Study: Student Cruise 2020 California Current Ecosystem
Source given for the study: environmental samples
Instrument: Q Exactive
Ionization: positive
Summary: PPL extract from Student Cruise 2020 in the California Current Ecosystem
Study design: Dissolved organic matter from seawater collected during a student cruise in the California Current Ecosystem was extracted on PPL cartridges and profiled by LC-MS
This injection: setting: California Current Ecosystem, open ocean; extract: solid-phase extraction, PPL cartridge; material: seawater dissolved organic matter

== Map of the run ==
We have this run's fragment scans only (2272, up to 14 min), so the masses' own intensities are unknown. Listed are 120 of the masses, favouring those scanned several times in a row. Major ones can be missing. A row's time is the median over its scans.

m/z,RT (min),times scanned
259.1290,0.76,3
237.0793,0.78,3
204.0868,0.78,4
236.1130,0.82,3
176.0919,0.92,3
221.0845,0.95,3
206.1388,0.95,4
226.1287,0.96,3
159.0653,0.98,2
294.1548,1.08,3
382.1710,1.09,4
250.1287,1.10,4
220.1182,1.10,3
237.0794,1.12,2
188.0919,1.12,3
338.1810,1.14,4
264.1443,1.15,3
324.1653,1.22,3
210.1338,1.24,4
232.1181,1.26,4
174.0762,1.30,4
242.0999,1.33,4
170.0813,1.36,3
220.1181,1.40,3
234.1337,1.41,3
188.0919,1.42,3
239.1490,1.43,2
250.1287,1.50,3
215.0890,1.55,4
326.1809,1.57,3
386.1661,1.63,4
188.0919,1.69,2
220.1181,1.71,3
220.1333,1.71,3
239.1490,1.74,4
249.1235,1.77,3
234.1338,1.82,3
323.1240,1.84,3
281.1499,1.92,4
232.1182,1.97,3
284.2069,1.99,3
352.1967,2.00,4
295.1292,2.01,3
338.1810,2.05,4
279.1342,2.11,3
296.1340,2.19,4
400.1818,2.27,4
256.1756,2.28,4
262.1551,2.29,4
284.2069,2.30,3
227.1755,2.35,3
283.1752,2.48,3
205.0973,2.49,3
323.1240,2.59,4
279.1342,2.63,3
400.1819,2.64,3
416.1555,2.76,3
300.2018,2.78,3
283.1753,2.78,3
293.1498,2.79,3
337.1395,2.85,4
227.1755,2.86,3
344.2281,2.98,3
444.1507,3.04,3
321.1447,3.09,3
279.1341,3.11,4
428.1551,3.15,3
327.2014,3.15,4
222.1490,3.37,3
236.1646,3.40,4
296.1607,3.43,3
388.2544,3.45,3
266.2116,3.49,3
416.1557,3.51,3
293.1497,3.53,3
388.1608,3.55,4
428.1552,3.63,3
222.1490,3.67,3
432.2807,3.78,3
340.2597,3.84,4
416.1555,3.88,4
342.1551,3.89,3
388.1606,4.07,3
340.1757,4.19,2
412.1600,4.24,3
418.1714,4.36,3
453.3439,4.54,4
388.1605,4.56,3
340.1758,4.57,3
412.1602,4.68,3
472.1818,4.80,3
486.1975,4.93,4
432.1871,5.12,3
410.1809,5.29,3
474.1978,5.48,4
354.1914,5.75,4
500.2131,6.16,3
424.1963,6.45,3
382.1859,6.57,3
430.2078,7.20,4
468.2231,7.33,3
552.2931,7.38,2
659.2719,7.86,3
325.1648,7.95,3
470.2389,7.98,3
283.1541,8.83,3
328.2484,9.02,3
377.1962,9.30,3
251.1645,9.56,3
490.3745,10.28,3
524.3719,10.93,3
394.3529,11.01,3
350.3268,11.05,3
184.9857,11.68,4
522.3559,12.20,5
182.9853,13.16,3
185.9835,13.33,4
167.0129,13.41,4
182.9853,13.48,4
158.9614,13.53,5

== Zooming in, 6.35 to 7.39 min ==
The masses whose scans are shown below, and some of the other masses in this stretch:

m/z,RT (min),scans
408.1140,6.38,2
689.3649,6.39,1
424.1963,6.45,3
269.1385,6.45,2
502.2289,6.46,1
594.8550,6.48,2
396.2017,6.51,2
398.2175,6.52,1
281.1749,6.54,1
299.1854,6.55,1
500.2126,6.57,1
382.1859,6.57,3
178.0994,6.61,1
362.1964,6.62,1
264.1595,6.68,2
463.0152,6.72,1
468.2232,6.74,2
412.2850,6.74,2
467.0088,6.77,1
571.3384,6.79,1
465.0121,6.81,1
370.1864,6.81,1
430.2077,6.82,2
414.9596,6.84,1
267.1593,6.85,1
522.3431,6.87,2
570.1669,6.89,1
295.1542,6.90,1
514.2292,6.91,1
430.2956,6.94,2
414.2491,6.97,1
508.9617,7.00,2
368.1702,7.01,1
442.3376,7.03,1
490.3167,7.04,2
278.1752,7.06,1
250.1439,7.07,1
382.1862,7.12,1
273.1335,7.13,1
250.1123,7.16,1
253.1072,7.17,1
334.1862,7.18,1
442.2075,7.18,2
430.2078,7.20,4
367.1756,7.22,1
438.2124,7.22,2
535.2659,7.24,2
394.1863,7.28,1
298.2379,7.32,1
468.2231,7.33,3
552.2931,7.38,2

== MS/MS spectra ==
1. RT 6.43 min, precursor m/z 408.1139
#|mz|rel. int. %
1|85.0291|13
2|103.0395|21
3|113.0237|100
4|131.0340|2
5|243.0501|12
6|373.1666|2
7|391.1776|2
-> Likely formula C15H18O12 ([M+NH4]+, ion C15H22NO12+). Estimated probability 0.97.
Fragment ions:
85.0291 C4H5O2+
103.0395 C4H7O3+
113.0237 C5H5O3+
243.0501 C10H11O7+ (C5H11NO5 lost)

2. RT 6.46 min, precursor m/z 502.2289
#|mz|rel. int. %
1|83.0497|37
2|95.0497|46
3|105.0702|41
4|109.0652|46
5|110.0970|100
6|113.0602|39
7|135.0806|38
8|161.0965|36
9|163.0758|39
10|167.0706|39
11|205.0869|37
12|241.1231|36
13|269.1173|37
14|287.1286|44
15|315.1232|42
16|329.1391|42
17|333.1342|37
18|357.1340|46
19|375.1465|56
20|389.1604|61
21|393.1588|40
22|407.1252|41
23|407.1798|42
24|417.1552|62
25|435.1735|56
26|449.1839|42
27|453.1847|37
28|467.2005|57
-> Composition C23H36NO11+; not identified further. Estimated probability 0.99.
Fragment ions:
83.0497 C5H7O+
95.0497 C6H7O+
105.0702 C8H9+
109.0652 C7H9O+
113.0602 C6H9O2+
135.0806 C9H11O+
161.0965 C11H13O+
163.0758 C10H11O2+
167.0706 C9H11O3+
205.0869 C12H13O3+
241.1231 C16H17O2+
357.1340 C20H21O6+
375.1465 C20H23O7+
389.1604 C21H25O7+
407.1798 C17H29NO10+•
417.1552 C22H25O8+
449.1839 C23H29O9+ (2 H2O + NH3 lost)

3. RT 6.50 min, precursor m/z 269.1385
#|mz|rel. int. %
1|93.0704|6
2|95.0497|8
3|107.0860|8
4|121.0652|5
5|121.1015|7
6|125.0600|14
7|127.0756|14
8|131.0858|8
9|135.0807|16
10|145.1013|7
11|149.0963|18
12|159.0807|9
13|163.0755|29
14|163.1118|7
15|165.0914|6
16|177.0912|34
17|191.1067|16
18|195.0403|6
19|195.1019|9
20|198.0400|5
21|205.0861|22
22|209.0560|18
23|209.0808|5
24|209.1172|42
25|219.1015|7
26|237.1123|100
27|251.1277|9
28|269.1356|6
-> Likely formula C14H20O5 ([M+H]+, ion C14H21O5+). Estimated probability 0.95.
Fragment ions:
93.0704 C7H9+ (C7H12O5 lost)
95.0497 C6H7O+ (C8H14O4 lost)
107.0860 C8H11+ (C6H10O5 lost)
121.0652 C8H9O+ (C6H12O4 lost)
121.1015 C9H13+ (C5H8O5 lost)
125.0600 C7H9O2+ (C7H12O3 lost)
127.0756 C7H11O2+ (C7H10O3 lost)
131.0858 C10H11+ (C4H10O5 lost)
135.0807 C9H11O+ (C5H10O4 lost)
145.1013 C11H13+ (C3H8O5 lost)
149.0963 C10H13O+ (C4H8O4 lost)
159.0807 C11H11O+
163.0755 C10H11O2+ (C4H10O3 lost)
163.1118 C11H15O+ (C3H6O4 lost)
165.0914 C10H13O2+ (C4H8O3 lost)
177.0912 C11H13O2+ (C3H8O3 lost)
191.1067 C12H15O2+ (C2H6O3 lost)
195.1019 C11H15O3+ (C3H6O2 lost)
205.0861 C12H13O3+
209.0808 C11H13O4+ (C3H8O lost)
209.1172 C12H17O3+ (C2H4O2 lost)
219.1015 C13H15O3+
237.1123 C13H17O4+ (CH4O lost)

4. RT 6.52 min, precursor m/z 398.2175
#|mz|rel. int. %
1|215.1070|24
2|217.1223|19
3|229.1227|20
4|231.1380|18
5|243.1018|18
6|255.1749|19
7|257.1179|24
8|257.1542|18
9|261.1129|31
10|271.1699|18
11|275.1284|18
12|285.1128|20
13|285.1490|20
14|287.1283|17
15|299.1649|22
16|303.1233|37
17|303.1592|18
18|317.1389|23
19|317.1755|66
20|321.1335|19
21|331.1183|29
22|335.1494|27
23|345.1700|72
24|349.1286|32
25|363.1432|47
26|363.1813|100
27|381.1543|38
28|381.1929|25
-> Likely formula C20H28O7 ([M+NH4]+, ion C20H32NO7+). Estimated probability 0.98.
Fragment ions:
215.1070 C14H15O2+
217.1223 C14H17O2+ (C6H15NO5 lost)
255.1749 C18H23O+
257.1542 C17H21O2+
271.1699 C18H23O2+
285.1128 C17H17O4+
285.1490 C18H21O3+
287.1283 C17H19O4+
299.1649 C19H23O3+
303.1233 C17H19O5+
317.1389 C18H21O5+
317.1755 C19H25O4+
335.1494 C18H23O6+
363.1813 C20H27O6+ (H2O + NH3 lost)
381.1929 C20H29O7+ (NH3 lost)

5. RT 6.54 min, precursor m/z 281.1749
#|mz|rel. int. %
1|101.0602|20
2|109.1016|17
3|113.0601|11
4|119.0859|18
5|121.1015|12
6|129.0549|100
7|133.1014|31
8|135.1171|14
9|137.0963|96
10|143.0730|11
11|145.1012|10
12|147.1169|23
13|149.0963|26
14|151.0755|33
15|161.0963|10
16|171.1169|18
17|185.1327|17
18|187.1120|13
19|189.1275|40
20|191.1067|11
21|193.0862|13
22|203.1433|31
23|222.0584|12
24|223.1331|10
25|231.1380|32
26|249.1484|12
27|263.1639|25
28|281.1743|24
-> Composition C16H25O4+; not identified further. Estimated probability 1.00.
Fragment ions:
101.0602 C5H9O2+ (C11H16O2 lost)
109.1016 C8H13+ (C8H12O4 lost)
113.0601 C6H9O2+ (C10H16O2 lost)
119.0859 C9H11+ (C7H14O4 lost)
121.1015 C9H13+ (C7H12O4 lost)
129.0549 C6H9O3+ (C10H16O lost)
133.1014 C10H13+ (C6H12O4 lost)
135.1171 C10H15+ (C6H10O4 lost)
137.0963 C9H13O+ (C7H12O3 lost)
145.1012 C11H13+ (C5H12O4 lost)
147.1169 C11H15+ (C5H10O4 lost)
149.0963 C10H13O+ (C6H12O3 lost)
151.0755 C9H11O2+ (C7H14O2 lost)
161.0963 C11H13O+ (C5H12O3 lost)
171.1169 C13H15+
185.1327 C14H17+
187.1120 C13H15O+
189.1275 C13H17O+ (C3H8O3 lost)
191.1067 C12H15O2+ (C4H10O2 lost)
193.0862 C11H13O3+ (C5H12O lost)
203.1433 C14H19O+ (C2H6O3 lost)
223.1331 C13H19O3+ (C3H6O lost)
231.1380 C15H19O2+
281.1743 precursor

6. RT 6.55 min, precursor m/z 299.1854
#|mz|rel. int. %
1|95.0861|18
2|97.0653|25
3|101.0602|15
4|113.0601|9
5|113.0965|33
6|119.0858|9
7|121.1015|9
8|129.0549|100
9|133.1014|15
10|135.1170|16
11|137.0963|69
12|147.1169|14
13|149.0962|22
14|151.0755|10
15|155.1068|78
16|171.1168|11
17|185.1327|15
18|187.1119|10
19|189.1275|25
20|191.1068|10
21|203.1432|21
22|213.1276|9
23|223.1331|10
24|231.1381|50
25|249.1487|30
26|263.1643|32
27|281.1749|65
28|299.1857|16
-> Composition C16H27O5+; not identified further. Estimated probability 1.00.
Fragment ions:
95.0861 C7H11+
97.0653 C6H9O+
101.0602 C5H9O2+ (C11H18O3 lost)
113.0601 C6H9O2+ (C10H18O3 lost)
113.0965 C7H13O+ (C9H14O4 lost)
119.0858 C9H11+ (C7H16O5 lost)
121.1015 C9H13+ (C7H14O5 lost)
129.0549 C6H9O3+ (C10H18O2 lost)
133.1014 C10H13+ (C6H14O5 lost)
135.1170 C10H15+ (C6H12O5 lost)
137.0963 C9H13O+ (C7H14O4 lost)
147.1169 C11H15+ (C5H12O5 lost)
149.0962 C10H13O+ (C6H14O4 lost)
151.0755 C9H11O2+ (C7H16O3 lost)
155.1068 C9H15O2+ (C7H12O3 lost)
171.1168 C13H15+
185.1327 C14H17+
187.1119 C13H15O+
189.1275 C13H17O+
203.1432 C14H19O+
213.1276 C15H17O+
223.1331 C13H19O3+ (C3H8O2 lost)
231.1381 C15H19O2+
249.1487 C15H21O3+
299.1857 precursor

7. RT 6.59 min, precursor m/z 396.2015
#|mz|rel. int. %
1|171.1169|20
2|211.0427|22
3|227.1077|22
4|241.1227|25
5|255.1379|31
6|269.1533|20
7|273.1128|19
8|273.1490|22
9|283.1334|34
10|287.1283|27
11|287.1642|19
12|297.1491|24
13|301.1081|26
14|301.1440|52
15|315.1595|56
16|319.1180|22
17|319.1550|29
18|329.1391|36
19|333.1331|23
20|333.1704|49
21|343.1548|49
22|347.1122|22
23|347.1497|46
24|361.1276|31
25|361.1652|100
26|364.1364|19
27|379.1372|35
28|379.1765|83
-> Likely formula C20H26O7 ([M+NH4]+, ion C20H30NO7+). Estimated probability 0.95.
Fragment ions:
171.1169 C13H15+
273.1490 C17H21O3+ (C3H9NO4 lost)
283.1334 C18H19O3+
287.1283 C17H19O4+
297.1491 C19H21O3+
301.1081 C17H17O5+
301.1440 C18H21O4+
315.1595 C19H23O4+
319.1180 C17H19O6+
319.1550 C18H23O5+ (C2H7NO2 lost)
329.1391 C19H21O5+
333.1704 C19H25O5+ (CH5NO2 lost)
343.1548 C20H23O5+ (2 H2O + NH3 lost)
347.1497 C19H23O6+
361.1652 C20H25O6+ (H2O + NH3 lost)
379.1765 C20H27O7+ (NH3 lost)

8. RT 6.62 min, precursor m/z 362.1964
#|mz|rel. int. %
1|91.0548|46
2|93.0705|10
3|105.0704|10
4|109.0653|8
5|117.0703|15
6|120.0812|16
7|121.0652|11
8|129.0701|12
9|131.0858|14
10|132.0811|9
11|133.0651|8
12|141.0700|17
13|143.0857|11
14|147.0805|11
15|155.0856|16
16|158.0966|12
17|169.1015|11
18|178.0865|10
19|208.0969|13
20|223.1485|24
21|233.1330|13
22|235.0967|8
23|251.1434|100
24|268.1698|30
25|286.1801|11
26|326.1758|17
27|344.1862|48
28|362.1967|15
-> Composition C20H28NO5+; not identified further. Estimated probability 1.00.
Fragment ions:
91.0548 C7H7+
93.0705 C7H9+
105.0704 C8H9+
109.0653 C7H9O+
117.0703 C9H9+
120.0812 C8H10N+
121.0652 C8H9O+
129.0701 C10H9+
131.0858 C10H11+
132.0811 C9H10N+
133.0651 C9H9O+
141.0700 C11H9+
143.0857 C11H11+
147.0805 C10H11O+
155.0856 C12H11+
158.0966 C11H12N+
169.1015 C13H13+ (C7H15NO5 lost)
178.0865 C10H12NO2+ (C10H16O3 lost)
208.0969 C11H14NO3+ (C9H14O2 lost)
223.1485 C17H19+ (C3H9NO5 lost)
233.1330 C18H17+
235.0967 C13H15O4+ (C7H13NO lost)
251.1434 C18H19O+
268.1698 C18H22NO+ (C2H6O4 lost)
326.1758 C20H24NO3+ (2 H2O lost)
344.1862 C20H26NO4+ (H2O lost)
362.1967 precursor

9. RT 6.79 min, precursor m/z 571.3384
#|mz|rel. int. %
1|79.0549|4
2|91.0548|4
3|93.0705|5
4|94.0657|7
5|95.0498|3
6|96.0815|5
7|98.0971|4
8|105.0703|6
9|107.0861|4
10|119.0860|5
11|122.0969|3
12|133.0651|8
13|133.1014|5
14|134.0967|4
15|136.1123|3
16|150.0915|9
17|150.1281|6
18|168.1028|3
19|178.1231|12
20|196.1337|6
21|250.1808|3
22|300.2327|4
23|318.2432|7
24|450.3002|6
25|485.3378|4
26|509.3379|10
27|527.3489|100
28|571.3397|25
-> Likely formula C32H46N2O7 ([M+H]+, ion C32H47N2O7+). Estimated probability 0.90.
Fragment ions:
93.0705 C7H9+
94.0657 C6H8N+
96.0815 C6H10N+
98.0971 C6H12N+
105.0703 C8H9+
107.0861 C8H11+
119.0860 C9H11+
133.0651 C9H9O+
133.1014 C10H13+
150.0915 C9H12NO+
150.1281 C10H16N+
178.1231 C11H16NO+
196.1337 C11H18NO2+
318.2432 C20H32NO2+
527.3489 C31H47N2O5+ (CO2 lost)
571.3397 precursor

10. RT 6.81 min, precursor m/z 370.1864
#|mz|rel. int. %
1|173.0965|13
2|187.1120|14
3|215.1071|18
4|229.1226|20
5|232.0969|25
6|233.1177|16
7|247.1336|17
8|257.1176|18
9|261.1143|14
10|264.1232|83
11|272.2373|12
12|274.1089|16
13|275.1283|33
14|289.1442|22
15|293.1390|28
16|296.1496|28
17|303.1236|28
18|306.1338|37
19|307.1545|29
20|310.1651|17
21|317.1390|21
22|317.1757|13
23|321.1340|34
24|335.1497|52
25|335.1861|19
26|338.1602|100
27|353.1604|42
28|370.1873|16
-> Composition C18H28NO7+; not identified further. Estimated probability 0.99.
Fragment ions:
173.0965 C12H13O+ (C6H15NO6 lost)
187.1120 C13H15O+ (C5H13NO6 lost)
229.1226 C15H17O2+
233.1177 C14H17O3+ (C4H11NO4 lost)
247.1336 C15H19O3+ (C3H9NO4 lost)
257.1176 C16H17O3+
264.1232 C14H18NO4+ (C4H10O3 lost)
274.1089 C15H16NO4+
275.1283 C16H19O4+
289.1442 C17H21O4+
293.1390 C16H21O5+ (C2H7NO2 lost)
296.1496 C15H22NO5+ (C3H6O2 lost)
303.1236 C17H19O5+
307.1545 C17H23O5+ (CH5NO2 lost)
317.1390 C18H21O5+ (2 H2O + NH3 lost)
321.1340 C17H21O6+
335.1497 C18H23O6+ (H2O + NH3 lost)
338.1602 C17H24NO6+ (CH4O lost)
353.1604 C18H25O7+ (NH3 lost)
370.1873 precursor

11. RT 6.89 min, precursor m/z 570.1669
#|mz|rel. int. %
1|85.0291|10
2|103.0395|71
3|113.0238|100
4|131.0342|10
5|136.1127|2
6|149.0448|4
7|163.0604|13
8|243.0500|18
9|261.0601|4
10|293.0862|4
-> Likely formula C21H28O17 ([M+NH4]+, ion C21H32NO17+). Estimated probability 0.91.
Fragment ions:
85.0291 C4H5O2+
103.0395 C4H7O3+
113.0238 C5H5O3+
131.0342 C5H7O4+
149.0448 C5H9O5+
163.0604 C6H11O5+
243.0500 C10H11O7+

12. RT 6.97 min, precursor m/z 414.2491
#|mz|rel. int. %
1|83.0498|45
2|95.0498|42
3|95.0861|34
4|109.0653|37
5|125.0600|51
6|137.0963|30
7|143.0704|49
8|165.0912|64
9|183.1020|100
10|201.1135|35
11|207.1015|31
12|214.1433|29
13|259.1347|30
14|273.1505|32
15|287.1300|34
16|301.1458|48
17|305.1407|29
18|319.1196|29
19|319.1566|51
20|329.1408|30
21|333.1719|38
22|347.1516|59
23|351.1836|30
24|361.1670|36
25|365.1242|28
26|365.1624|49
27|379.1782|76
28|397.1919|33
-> Likely formula C21H32O7 ([M+NH4]+, ion C21H36NO7+). Estimated probability 0.93.
Fragment ions:
83.0498 C5H7O+
95.0498 C6H7O+
95.0861 C7H11+
109.0653 C7H9O+
125.0600 C7H9O2+
137.0963 C9H13O+
143.0704 C7H11O3+
165.0912 C10H13O2+
183.1020 C10H15O3+
201.1135 C10H17O4+
207.1015 C12H15O3+
301.1458 C18H21O4+
333.1719 C19H25O5+

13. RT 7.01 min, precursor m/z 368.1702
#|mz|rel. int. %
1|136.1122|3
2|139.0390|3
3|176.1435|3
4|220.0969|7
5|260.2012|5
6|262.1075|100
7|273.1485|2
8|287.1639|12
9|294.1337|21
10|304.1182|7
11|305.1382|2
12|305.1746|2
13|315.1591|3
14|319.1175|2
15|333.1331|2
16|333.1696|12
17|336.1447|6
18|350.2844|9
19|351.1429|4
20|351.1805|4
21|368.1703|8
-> Composition C18H26NO7+; not identified further. Estimated probability 1.00.
Fragment ions:
220.0969 C12H14NO3+ (C6H12O4 lost)
262.1075 C14H16NO4+ (C4H10O3 lost)
336.1447 C17H22NO6+ (CH4O lost)
368.1703 precursor

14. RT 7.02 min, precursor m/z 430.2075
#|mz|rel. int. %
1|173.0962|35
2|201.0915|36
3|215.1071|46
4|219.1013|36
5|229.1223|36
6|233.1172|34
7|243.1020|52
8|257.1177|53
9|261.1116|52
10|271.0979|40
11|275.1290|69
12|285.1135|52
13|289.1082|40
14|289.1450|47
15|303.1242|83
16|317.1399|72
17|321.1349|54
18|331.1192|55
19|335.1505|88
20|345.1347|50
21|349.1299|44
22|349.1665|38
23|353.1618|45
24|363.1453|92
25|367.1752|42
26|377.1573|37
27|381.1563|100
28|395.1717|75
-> Likely formula C20H28O9 ([M+NH4]+, ion C20H32NO9+). Estimated probability 0.97.
Fragment ions:
173.0962 C12H13O+
201.0915 C13H13O2+
215.1071 C14H15O2+
285.1135 C17H17O4+
289.1450 C17H21O4+
303.1242 C17H19O5+
317.1399 C18H21O5+
321.1349 C17H21O6+
331.1192 C18H19O6+
335.1505 C18H23O6+
345.1347 C19H21O6+
349.1299 C18H21O7+
349.1665 C19H25O6+
353.1618 C18H25O7+ (C2H7NO2 lost)
363.1453 C19H23O7+
381.1563 C19H25O8+
395.1717 C20H27O8+ (H2O + NH3 lost)

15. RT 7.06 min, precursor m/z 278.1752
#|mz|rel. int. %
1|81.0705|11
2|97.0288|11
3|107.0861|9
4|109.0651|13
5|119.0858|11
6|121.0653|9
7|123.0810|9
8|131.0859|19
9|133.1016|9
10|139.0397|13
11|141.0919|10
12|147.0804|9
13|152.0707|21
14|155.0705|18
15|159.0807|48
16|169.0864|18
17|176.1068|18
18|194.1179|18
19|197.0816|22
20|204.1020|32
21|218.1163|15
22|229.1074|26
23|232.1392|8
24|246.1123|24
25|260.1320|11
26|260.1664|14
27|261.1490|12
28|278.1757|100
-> Composition C16H24NO3+; not identified further. Estimated probability 0.99.
Fragment ions:
81.0705 C6H9+ (C10H15NO3 lost)
97.0288 C5H5O2+ (C11H19NO lost)
107.0861 C8H11+ (C8H13NO3 lost)
109.0651 C7H9O+ (C9H15NO2 lost)
119.0858 C9H11+ (C7H13NO3 lost)
121.0653 C8H9O+ (C8H15NO2 lost)
123.0810 C8H11O+ (C8H13NO2 lost)
131.0859 C10H11+ (C6H13NO3 lost)
133.1016 C10H13+ (C6H11NO3 lost)
139.0397 C7H7O3+ (C9H17N lost)
141.0919 C8H13O2+ (C8H11NO lost)
147.0804 C10H11O+ (C6H13NO2 lost)
152.0707 C8H10NO2+ (C8H14O lost)
155.0705 C8H11O3+ (C8H13N lost)
159.0807 C11H11O+ (C5H13NO2 lost)
169.0864 C9H13O3+ (C7H11N lost)
176.1068 C11H14NO+ (C5H10O2 lost)
194.1179 C11H16NO2+ (C5H8O lost)
204.1020 C12H14NO2+ (C4H10O lost)
260.1664 C16H22NO2+ (H2O lost)
261.1490 C16H21O3+ (NH3 lost)
278.1757 precursor

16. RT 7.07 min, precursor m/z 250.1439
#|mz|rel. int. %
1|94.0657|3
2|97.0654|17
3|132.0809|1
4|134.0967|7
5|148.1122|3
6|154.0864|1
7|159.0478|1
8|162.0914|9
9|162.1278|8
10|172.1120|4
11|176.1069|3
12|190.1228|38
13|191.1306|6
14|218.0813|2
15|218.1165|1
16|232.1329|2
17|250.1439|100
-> Composition C14H20NO3+; not identified further. Estimated probability 1.00.
Fragment ions:
94.0657 C6H8N+ (C8H12O3 lost)
97.0654 C6H9O+ (C8H11NO2 lost)
134.0967 C9H12N+ (C5H8O3 lost)
148.1122 C10H14N+ (C4H6O3 lost)
162.0914 C10H12NO+ (C4H8O2 lost)
162.1278 C11H16N+ (C3H4O3 lost)
172.1120 C12H14N+ (C2H6O3 lost)
176.1069 C11H14NO+ (C3H6O2 lost)
190.1228 C12H16NO+ (C2H4O2 lost)
191.1306 C12H17NO+•
250.1439 precursor

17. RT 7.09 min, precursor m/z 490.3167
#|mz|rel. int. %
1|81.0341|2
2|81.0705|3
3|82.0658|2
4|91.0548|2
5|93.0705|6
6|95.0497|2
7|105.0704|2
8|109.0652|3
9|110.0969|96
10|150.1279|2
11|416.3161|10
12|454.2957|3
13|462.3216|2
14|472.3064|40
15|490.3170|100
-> Composition C28H44NO6+; not identified further. Estimated probability 1.00.
Fragment ions:
93.0705 C7H9+
110.0969 C7H12N+
472.3064 C28H42NO5+ (H2O lost)
490.3170 precursor

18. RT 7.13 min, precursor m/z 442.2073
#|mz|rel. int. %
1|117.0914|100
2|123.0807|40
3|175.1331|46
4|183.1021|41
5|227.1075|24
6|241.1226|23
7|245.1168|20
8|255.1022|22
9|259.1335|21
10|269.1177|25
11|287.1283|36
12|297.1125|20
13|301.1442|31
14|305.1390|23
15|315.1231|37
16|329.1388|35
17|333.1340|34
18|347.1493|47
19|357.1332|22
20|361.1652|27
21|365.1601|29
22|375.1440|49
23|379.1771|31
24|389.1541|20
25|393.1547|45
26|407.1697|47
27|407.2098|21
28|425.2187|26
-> Likely formula C21H28O9 ([M+NH4]+, ion C21H32NO9+). Estimated probability 0.95.
Fragment ions:
117.0914 C6H13O2+
123.0807 C8H11O+
175.1331 C9H19O3+
183.1021 C10H15O3+
227.1075 C15H15O2+
241.1226 C16H17O2+
259.1335 C16H19O3+ (C5H13NO6 lost)
297.1125 C18H17O4+
301.1442 C18H21O4+
305.1390 C17H21O5+ (C4H11NO4 lost)
315.1231 C18H19O5+
329.1388 C19H21O5+
333.1340 C18H21O6+
361.1652 C20H25O6+
365.1601 C19H25O7+ (C2H7NO2 lost)
379.1771 C20H27O7+ (CH5NO2 lost)

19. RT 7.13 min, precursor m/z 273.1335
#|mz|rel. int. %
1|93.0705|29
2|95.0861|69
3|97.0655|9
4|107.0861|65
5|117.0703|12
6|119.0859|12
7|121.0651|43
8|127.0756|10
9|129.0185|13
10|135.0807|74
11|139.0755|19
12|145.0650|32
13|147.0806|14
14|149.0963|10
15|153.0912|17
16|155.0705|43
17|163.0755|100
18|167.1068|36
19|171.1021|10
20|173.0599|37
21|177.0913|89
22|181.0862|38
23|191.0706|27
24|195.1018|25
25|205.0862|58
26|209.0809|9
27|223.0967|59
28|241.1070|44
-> Likely formula C13H20O6 ([M+H]+, ion C13H21O6+). Estimated probability 0.98.
Fragment ions:
93.0705 C7H9+ (C6H12O6 lost)
95.0861 C7H11+ (C6H10O6 lost)
97.0655 C6H9O+ (C7H12O5 lost)
107.0861 C8H11+ (C5H10O6 lost)
117.0703 C9H9+
119.0859 C9H11+ (C4H10O6 lost)
121.0651 C8H9O+ (C5H12O5 lost)
127.0756 C7H11O2+ (C6H10O4 lost)
129.0185 C5H5O4+ (C8H16O2 lost)
135.0807 C9H11O+ (C4H10O5 lost)
139.0755 C8H11O2+ (C5H10O4 lost)
145.0650 C10H9O+
147.0806 C10H11O+
149.0963 C10H13O+ (C3H8O5 lost)
153.0912 C9H13O2+ (C4H8O4 lost)
155.0705 C8H11O3+ (C5H10O3 lost)
163.0755 C10H11O2+
167.1068 C10H15O2+ (C3H6O4 lost)
171.1021 C9H15O3+ (C4H6O3 lost)
173.0599 C11H9O2+
177.0913 C11H13O2+
181.0862 C10H13O3+ (C3H8O3 lost)
191.0706 C11H11O3+
195.1018 C11H15O3+ (C2H6O3 lost)
205.0862 C12H13O3+
209.0809 C11H13O4+
223.0967 C12H15O4+

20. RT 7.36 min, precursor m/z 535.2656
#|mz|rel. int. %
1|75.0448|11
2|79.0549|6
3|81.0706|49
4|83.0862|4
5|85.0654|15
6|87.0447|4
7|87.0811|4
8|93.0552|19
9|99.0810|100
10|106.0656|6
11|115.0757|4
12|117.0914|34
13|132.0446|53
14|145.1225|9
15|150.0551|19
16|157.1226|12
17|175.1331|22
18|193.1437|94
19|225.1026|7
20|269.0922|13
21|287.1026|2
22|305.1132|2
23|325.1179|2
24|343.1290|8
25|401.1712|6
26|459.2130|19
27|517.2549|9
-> Likely formula C27H38N2O9 ([M+H]+, ion C27H39N2O9+). Estimated probability 0.76.
Fragment ions:
75.0448 C3H7O2+
79.0549 C6H7+
81.0706 C6H9+
83.0862 C6H11+
85.0654 C5H9O+
87.0811 C5H11O+
93.0552 C3H9O3+
99.0810 C6H11O+
106.0656 C7H8N+
117.0914 C6H13O2+
132.0446 C8H6NO+
145.1225 C8H17O2+
150.0551 C8H8NO2+
157.1226 C9H17O2+
175.1331 C9H19O3+
193.1437 C9H21O4+
225.1026 C14H13N2O+
401.1712 C21H25N2O6+ (C6H14O3 lost)

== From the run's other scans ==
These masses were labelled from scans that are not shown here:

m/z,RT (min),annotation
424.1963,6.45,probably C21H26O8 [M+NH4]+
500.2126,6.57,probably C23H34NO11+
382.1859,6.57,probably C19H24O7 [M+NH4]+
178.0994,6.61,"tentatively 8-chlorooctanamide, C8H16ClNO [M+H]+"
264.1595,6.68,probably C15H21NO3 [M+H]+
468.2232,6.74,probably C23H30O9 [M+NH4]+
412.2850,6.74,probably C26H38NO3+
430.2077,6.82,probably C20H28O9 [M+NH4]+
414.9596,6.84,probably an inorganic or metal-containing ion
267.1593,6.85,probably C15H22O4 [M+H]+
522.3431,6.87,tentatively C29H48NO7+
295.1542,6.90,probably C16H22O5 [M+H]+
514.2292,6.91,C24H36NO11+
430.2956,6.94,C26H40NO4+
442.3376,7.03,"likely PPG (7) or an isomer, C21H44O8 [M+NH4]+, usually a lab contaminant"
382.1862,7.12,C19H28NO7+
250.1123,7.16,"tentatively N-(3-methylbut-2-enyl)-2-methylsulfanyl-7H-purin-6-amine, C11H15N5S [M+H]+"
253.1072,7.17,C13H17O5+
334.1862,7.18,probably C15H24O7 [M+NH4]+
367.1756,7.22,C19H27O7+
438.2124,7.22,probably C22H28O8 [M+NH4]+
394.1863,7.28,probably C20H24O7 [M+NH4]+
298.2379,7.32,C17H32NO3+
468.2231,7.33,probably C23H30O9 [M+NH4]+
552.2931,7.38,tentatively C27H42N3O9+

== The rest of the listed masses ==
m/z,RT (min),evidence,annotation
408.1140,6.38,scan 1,probably C15H18O12 [M+NH4]+
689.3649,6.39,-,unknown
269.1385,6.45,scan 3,probably C14H20O5 [M+H]+
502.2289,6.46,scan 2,C23H36NO11+
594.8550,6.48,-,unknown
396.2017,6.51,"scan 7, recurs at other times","probably C20H26O7 [M+NH4]+ (perhaps background, or a peak's tail)"
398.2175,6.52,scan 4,probably C20H28O7 [M+NH4]+
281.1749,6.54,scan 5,C16H25O4+
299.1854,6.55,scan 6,C16H27O5+
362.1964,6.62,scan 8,C20H28NO5+
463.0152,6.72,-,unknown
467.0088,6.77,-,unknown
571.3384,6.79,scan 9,probably C32H46N2O7 [M+H]+
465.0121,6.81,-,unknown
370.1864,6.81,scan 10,C18H28NO7+
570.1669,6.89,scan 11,probably C21H28O17 [M+NH4]+
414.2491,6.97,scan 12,probably C21H32O7 [M+NH4]+
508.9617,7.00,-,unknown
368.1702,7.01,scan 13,C18H26NO7+
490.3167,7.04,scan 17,C28H44NO6+
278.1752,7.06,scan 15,C16H24NO3+
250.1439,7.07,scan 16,C14H20NO3+
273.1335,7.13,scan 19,probably C13H20O6 [M+H]+
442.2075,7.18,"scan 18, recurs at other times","probably C21H28O9 [M+NH4]+ (perhaps background, or a peak's tail)"
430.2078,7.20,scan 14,probably C20H28O9 [M+NH4]+
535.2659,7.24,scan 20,probably C27H38N2O9 [M+H]+